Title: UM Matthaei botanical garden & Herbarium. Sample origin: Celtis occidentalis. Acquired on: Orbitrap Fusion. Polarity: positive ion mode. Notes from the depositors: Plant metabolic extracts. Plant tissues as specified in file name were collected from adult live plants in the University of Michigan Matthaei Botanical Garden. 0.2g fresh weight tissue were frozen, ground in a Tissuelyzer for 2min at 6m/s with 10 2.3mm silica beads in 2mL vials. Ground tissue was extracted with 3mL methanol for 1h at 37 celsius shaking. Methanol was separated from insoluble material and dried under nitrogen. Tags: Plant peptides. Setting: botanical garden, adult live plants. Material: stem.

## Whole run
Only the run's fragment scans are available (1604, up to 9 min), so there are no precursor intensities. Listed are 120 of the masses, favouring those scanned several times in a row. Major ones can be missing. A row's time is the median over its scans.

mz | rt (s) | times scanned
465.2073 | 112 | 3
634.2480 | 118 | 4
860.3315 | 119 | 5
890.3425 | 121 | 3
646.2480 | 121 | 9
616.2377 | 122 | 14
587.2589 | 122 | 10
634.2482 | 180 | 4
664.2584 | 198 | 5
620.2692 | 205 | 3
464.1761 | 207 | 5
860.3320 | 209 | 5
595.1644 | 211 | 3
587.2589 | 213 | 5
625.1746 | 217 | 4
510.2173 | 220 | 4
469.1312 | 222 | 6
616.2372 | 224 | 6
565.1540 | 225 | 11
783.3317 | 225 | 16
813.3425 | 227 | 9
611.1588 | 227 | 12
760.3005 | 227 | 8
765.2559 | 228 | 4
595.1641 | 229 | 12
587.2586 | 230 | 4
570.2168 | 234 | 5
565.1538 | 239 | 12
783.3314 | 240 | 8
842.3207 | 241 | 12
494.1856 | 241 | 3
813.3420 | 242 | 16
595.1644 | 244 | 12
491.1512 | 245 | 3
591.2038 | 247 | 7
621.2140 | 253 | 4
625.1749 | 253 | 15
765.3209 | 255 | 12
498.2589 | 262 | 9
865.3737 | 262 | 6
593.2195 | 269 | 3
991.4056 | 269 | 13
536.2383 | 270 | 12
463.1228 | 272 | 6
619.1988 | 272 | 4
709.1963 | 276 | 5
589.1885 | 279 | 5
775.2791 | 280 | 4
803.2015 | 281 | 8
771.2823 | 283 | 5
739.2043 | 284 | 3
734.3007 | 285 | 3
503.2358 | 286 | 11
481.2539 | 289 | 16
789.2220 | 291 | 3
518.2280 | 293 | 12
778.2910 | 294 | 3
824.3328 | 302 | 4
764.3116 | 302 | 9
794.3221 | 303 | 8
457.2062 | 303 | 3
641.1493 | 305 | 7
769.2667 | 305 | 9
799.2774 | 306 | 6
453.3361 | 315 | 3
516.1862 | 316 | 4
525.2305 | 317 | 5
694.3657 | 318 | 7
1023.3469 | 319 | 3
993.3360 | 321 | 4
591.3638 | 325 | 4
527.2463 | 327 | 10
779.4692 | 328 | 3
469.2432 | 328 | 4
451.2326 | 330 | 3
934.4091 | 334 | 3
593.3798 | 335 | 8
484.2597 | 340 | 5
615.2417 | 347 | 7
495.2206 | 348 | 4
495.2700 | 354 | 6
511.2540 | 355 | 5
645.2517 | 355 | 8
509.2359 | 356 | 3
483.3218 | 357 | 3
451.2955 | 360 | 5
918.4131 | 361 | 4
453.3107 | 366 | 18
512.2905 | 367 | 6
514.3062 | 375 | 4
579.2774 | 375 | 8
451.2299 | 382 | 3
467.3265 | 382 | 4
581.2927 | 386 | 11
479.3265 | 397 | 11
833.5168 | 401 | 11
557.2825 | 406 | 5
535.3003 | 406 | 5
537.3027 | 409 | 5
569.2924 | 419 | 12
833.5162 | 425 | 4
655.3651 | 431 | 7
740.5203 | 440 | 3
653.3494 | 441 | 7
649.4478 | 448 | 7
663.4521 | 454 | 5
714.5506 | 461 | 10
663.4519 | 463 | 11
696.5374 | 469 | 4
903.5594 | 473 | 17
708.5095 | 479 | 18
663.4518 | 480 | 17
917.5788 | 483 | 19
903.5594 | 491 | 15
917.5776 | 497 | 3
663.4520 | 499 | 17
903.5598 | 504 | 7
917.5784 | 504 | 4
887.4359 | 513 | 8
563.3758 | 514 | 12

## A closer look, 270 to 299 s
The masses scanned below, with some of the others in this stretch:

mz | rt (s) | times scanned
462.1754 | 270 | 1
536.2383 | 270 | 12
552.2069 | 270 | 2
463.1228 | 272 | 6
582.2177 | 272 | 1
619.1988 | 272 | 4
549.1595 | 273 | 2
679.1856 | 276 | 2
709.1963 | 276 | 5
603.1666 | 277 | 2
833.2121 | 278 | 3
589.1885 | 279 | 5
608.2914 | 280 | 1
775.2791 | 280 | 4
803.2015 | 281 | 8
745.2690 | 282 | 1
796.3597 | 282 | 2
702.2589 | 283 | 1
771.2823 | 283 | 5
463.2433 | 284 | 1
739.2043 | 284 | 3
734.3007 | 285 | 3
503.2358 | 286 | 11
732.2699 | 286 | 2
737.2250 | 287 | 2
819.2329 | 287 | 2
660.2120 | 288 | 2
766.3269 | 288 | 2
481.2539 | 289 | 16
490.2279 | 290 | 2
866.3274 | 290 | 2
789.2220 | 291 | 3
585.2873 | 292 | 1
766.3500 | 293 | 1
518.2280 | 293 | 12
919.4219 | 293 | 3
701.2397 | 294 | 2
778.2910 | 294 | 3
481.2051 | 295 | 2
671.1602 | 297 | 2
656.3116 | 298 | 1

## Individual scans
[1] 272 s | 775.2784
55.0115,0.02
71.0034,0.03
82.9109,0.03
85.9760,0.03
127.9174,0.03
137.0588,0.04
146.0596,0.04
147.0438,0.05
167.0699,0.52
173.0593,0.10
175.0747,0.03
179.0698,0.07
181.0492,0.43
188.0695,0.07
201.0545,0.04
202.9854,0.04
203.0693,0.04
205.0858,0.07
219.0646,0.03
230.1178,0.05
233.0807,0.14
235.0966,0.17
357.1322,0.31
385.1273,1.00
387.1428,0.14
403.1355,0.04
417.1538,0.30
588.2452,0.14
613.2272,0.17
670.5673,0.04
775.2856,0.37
Ion formula C38H47O17+; adduct and structure open. (p = 0.97) Likely class: Lignan glycosides.

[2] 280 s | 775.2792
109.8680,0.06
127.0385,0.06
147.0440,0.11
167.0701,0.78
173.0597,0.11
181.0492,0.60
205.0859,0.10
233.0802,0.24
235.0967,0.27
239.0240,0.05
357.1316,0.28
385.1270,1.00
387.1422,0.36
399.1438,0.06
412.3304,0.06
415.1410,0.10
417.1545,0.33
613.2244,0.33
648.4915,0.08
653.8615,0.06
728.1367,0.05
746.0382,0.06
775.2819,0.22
Ion formula C38H47O17+; adduct and structure open. (p = 0.97) Likely class: Lignan glycosides.

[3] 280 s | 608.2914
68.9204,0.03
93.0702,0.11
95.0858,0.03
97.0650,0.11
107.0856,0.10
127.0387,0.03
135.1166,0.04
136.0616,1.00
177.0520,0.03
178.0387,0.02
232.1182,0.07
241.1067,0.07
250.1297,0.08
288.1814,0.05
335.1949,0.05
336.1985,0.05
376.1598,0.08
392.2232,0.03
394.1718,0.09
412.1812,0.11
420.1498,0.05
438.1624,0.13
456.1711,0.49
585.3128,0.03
Ion formula C27H46NO14+; adduct and structure open. This scan alone may not settle the call. (p = 0.93)

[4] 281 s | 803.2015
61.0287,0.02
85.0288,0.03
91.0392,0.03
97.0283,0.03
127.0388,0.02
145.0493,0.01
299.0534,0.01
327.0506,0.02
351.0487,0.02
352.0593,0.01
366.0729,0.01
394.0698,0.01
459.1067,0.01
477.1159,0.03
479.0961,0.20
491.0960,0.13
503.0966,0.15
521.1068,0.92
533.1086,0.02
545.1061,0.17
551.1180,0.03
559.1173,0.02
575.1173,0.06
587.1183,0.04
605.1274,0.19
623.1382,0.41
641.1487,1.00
Neutral losses: C6H10O5 to 641.1487, C6H12O6 to 623.1382, C12H20O10 to 479.0961. C37H39O20+; most likely C37H38O20 as [M+H]+. No structure assigned. (p = 0.88). Likely class: Flavonoids. This scan alone may not settle the call.
Ranked candidates for C37H38O20 [M+H]+:
  COc1cc(C=CC(=O)OCC2OC(OC3C(Oc4c(-c5ccc(O)c(O)c5)oc5cc(O)cc(O)c5c4=O)OC(CO)C(O)C3O)C(O)C(O)C2O)ccc1O, p=0.14
  COc1cc(C=CC(=O)OCC2OC(Oc3c(-c4ccc(O)c(O)c4)oc4cc(O)cc(O)c4c3=O)C(OC3OC(CO)C(O)C(O)C3O)C(O)C2O)ccc1O, p=0.11
  COc1cc(C=CC(=O)OC2C(Oc3c(-c4ccc(O)c(O)c4)oc4cc(OC5OC(CO)C(O)C(O)C5O)cc(O)c4c3=O)OC(CO)C(O)C2O)ccc1O, p=0.03
  none of these, p=0.72

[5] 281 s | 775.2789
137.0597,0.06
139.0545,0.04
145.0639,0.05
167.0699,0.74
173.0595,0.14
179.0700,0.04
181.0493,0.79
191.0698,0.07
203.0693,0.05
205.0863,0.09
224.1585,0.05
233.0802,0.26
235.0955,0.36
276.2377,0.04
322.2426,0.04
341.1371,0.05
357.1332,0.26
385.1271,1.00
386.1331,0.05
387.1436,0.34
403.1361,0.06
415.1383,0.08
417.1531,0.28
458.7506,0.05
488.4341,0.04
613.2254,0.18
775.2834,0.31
Ion formula C38H47O17+; adduct and structure open. (p = 0.97)

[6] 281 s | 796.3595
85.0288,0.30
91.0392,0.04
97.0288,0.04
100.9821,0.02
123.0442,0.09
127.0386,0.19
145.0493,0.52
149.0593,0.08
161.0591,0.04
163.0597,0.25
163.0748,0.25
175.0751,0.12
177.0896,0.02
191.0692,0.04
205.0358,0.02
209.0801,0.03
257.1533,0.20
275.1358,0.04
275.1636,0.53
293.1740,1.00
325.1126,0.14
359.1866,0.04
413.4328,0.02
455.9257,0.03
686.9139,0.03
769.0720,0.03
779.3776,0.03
By mass alone: 123.0442 C7H7O2+, 85.0288 C4H5O2+.

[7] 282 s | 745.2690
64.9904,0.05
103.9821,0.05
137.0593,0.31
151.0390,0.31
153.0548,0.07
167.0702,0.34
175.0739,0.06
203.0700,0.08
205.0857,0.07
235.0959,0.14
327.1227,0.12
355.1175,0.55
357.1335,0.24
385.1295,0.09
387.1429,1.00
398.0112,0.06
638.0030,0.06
Tentative composition C36H42N4NaO12+. This ion alone may not settle the call. (p = 0.73)

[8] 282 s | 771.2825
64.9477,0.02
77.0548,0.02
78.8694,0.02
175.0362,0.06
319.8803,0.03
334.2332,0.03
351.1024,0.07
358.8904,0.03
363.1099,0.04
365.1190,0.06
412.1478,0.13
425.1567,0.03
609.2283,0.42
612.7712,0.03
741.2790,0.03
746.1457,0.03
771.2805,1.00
C37H48NaO16+; most likely C37H48O16 as [M+Na]+. No structure assigned. (p = 0.96).
Ranked candidates for C37H48O16 [M+Na]+:
  COc1cc(C(O)C(CO)Oc2c(OC)cc(C3Oc4c(OC)cc(CCCO)cc4C3CO)cc2OC)ccc1OC1OC(CO)C(O)C(O)C1O (in silico), p=0.13
  COc1cc(CC2COC(c3cc(OC)c(OC(CO)C(O)c4ccc(OC5OC(CO)C(O)C(O)C5O)c(OC)c4)c(OC)c3)C2CO)ccc1O (in silico), p=0.07
  none of these, p=0.80

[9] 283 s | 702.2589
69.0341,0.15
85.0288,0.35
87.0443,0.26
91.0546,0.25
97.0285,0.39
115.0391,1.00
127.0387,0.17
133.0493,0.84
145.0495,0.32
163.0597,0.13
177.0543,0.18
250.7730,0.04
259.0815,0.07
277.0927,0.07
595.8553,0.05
Tentative composition C31H44NO17+. This scan alone may not settle the call. (p = 0.83)

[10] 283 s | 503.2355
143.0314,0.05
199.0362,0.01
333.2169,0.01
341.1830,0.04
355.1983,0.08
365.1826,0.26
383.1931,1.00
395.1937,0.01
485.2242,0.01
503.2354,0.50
Tentative composition C24H36N2NaO8+. (p = 0.57)

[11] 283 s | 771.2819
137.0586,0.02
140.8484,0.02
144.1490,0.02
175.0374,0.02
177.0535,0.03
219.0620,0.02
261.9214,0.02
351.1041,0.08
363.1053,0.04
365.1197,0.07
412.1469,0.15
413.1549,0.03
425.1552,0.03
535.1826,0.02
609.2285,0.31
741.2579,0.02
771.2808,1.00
C37H48NaO16+; most likely C37H48O16 as [M+Na]+. No structure assigned. (p = 0.97).
Ranked candidates for C37H48O16 [M+Na]+:
  COc1cc(C(O)C(CO)Oc2c(OC)cc(C3Oc4c(OC)cc(CCCO)cc4C3CO)cc2OC)ccc1OC1OC(CO)C(O)C(O)C1O (in silico), p=0.13
  COc1cc(CC2COC(c3cc(OC)c(OC(CO)C(O)c4ccc(OC5OC(CO)C(O)C(O)C5O)c(OC)c4)c(OC)c3)C2CO)ccc1O (in silico), p=0.07
  none of these, p=0.80

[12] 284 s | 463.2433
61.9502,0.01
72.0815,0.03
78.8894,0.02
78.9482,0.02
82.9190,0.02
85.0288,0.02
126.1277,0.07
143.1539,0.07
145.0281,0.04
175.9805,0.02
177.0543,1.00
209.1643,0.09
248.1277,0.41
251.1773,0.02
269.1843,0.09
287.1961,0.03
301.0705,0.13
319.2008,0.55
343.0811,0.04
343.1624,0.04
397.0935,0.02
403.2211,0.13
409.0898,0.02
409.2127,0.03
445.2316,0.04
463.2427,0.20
Neutral losses: C2H4O2 to 403.2211. Tentative composition C24H35N2O7+. (p = 0.71)

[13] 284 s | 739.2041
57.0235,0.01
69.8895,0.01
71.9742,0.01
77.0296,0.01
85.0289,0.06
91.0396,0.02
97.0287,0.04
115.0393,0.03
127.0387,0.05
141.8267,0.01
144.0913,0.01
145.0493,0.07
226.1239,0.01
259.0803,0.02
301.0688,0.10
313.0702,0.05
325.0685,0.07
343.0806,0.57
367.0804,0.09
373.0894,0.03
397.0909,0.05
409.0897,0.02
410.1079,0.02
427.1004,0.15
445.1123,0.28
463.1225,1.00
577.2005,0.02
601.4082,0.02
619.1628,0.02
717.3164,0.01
By mass alone: 85.0289 C4H5O2+. Ranked ion formulas (unconfirmed): C26H44O22P+, score 0.14; C31H40NaO19+, score 0.09. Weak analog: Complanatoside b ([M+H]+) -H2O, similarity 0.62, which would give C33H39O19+.

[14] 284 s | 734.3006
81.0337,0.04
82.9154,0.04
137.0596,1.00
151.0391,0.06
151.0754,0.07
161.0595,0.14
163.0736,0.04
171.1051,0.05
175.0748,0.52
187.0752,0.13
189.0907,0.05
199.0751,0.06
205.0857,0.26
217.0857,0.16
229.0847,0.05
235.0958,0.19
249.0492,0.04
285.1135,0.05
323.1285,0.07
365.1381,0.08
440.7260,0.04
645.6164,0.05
C36H48NO15+; most likely C36H44O15 as [M+NH4]+. No structure assigned. (p = 0.99)

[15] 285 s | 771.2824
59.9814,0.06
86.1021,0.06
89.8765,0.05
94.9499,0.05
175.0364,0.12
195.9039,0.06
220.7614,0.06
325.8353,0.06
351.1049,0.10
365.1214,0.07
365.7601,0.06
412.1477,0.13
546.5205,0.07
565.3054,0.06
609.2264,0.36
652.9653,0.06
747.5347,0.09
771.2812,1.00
Ion formula C37H48NaO16+; adduct and structure open. This scan alone may not settle the call.

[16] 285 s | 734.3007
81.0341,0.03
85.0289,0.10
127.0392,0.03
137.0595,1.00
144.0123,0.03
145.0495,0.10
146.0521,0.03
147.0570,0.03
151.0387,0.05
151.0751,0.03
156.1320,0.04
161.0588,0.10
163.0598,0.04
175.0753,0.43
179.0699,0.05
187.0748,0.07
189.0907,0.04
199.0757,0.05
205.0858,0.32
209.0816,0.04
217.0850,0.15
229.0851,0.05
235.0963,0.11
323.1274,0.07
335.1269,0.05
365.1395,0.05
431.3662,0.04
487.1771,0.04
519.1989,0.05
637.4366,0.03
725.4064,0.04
C36H48NO15+; most likely C36H44O15 as [M+NH4]+. No structure assigned. (p = 0.98)

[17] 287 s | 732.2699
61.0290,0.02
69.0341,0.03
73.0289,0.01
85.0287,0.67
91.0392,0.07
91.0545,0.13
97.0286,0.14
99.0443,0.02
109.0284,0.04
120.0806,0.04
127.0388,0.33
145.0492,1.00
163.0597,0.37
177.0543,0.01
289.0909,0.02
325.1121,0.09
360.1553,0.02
Tentative composition C32H46NO18+. (p = 0.67)

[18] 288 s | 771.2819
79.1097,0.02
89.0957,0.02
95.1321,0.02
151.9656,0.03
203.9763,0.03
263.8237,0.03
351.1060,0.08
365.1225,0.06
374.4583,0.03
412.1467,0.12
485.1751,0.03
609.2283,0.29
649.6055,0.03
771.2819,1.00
C37H48NaO16+; most likely C37H48O16 as [M+Na]+. No structure assigned. (p = 0.94).
Ranked candidates for C37H48O16 [M+Na]+:
  COc1cc(C(O)C(CO)Oc2c(OC)cc(C3Oc4c(OC)cc(CCCO)cc4C3CO)cc2OC)ccc1OC1OC(CO)C(O)C(O)C1O (in silico), p=0.13
  COc1cc(CC2COC(c3cc(OC)c(OC(CO)C(O)c4ccc(OC5OC(CO)C(O)C(O)C5O)c(OC)c4)c(OC)c3)C2CO)ccc1O (in silico), p=0.07
  none of these, p=0.80

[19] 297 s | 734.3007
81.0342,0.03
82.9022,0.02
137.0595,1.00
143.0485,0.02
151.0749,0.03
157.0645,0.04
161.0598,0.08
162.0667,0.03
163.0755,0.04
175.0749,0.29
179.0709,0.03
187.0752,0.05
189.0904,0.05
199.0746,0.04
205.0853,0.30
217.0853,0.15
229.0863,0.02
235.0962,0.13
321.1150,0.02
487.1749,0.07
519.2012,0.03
C36H48NO15+; most likely C36H44O15 as [M+NH4]+. No structure assigned. (p = 0.99)

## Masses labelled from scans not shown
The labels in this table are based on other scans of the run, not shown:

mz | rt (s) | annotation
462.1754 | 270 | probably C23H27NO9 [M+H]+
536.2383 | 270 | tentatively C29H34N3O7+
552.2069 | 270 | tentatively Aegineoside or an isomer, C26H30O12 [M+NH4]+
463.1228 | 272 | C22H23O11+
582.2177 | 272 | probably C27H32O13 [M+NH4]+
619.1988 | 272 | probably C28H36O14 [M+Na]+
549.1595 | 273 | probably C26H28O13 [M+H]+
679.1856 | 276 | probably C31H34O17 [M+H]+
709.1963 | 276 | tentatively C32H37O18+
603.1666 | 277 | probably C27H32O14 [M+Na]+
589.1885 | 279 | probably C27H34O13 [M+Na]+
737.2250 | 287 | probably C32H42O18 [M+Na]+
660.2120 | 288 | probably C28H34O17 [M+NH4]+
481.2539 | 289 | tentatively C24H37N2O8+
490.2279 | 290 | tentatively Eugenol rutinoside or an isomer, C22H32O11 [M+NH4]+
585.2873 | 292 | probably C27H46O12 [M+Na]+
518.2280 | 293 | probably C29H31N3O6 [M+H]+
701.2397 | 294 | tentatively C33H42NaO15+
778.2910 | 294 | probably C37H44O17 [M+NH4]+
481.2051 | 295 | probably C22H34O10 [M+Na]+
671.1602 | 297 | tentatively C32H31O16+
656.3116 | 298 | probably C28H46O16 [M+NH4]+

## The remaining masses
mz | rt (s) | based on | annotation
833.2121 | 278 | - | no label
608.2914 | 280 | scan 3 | probably C27H46NO14+
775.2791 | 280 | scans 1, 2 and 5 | C38H47O17+
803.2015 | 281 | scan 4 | probably C37H38O20 [M+H]+
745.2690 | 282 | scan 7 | tentatively C36H42N4NaO12+
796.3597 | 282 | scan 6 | no label
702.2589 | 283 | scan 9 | tentatively C31H44NO17+
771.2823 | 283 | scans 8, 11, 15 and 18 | probably C37H48O16 [M+Na]+
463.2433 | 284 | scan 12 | tentatively C24H35N2O7+
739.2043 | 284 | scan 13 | no label
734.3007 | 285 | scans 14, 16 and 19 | probably C36H44O15 [M+NH4]+
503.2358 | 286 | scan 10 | tentatively C24H36N2NaO8+
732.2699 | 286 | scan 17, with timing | probably [M+NH4]+ of the molecule that gives 737.2250 (C32H42O18)
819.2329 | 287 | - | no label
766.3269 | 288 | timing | probably [M+NH4]+ of the molecule that gives 771.2823 (C37H48O16)
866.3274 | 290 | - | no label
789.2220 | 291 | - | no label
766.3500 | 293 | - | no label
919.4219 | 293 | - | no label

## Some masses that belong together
- At 283 s, 2 masses probably come from one molecule, C37H48O16: 771.2823 [M+Na]+ and 766.3269 [M+NH4]+.
- At 287 s, 2 masses probably come from one molecule, C32H42O18: 737.2250 [M+Na]+ and 732.2699 [M+NH4]+.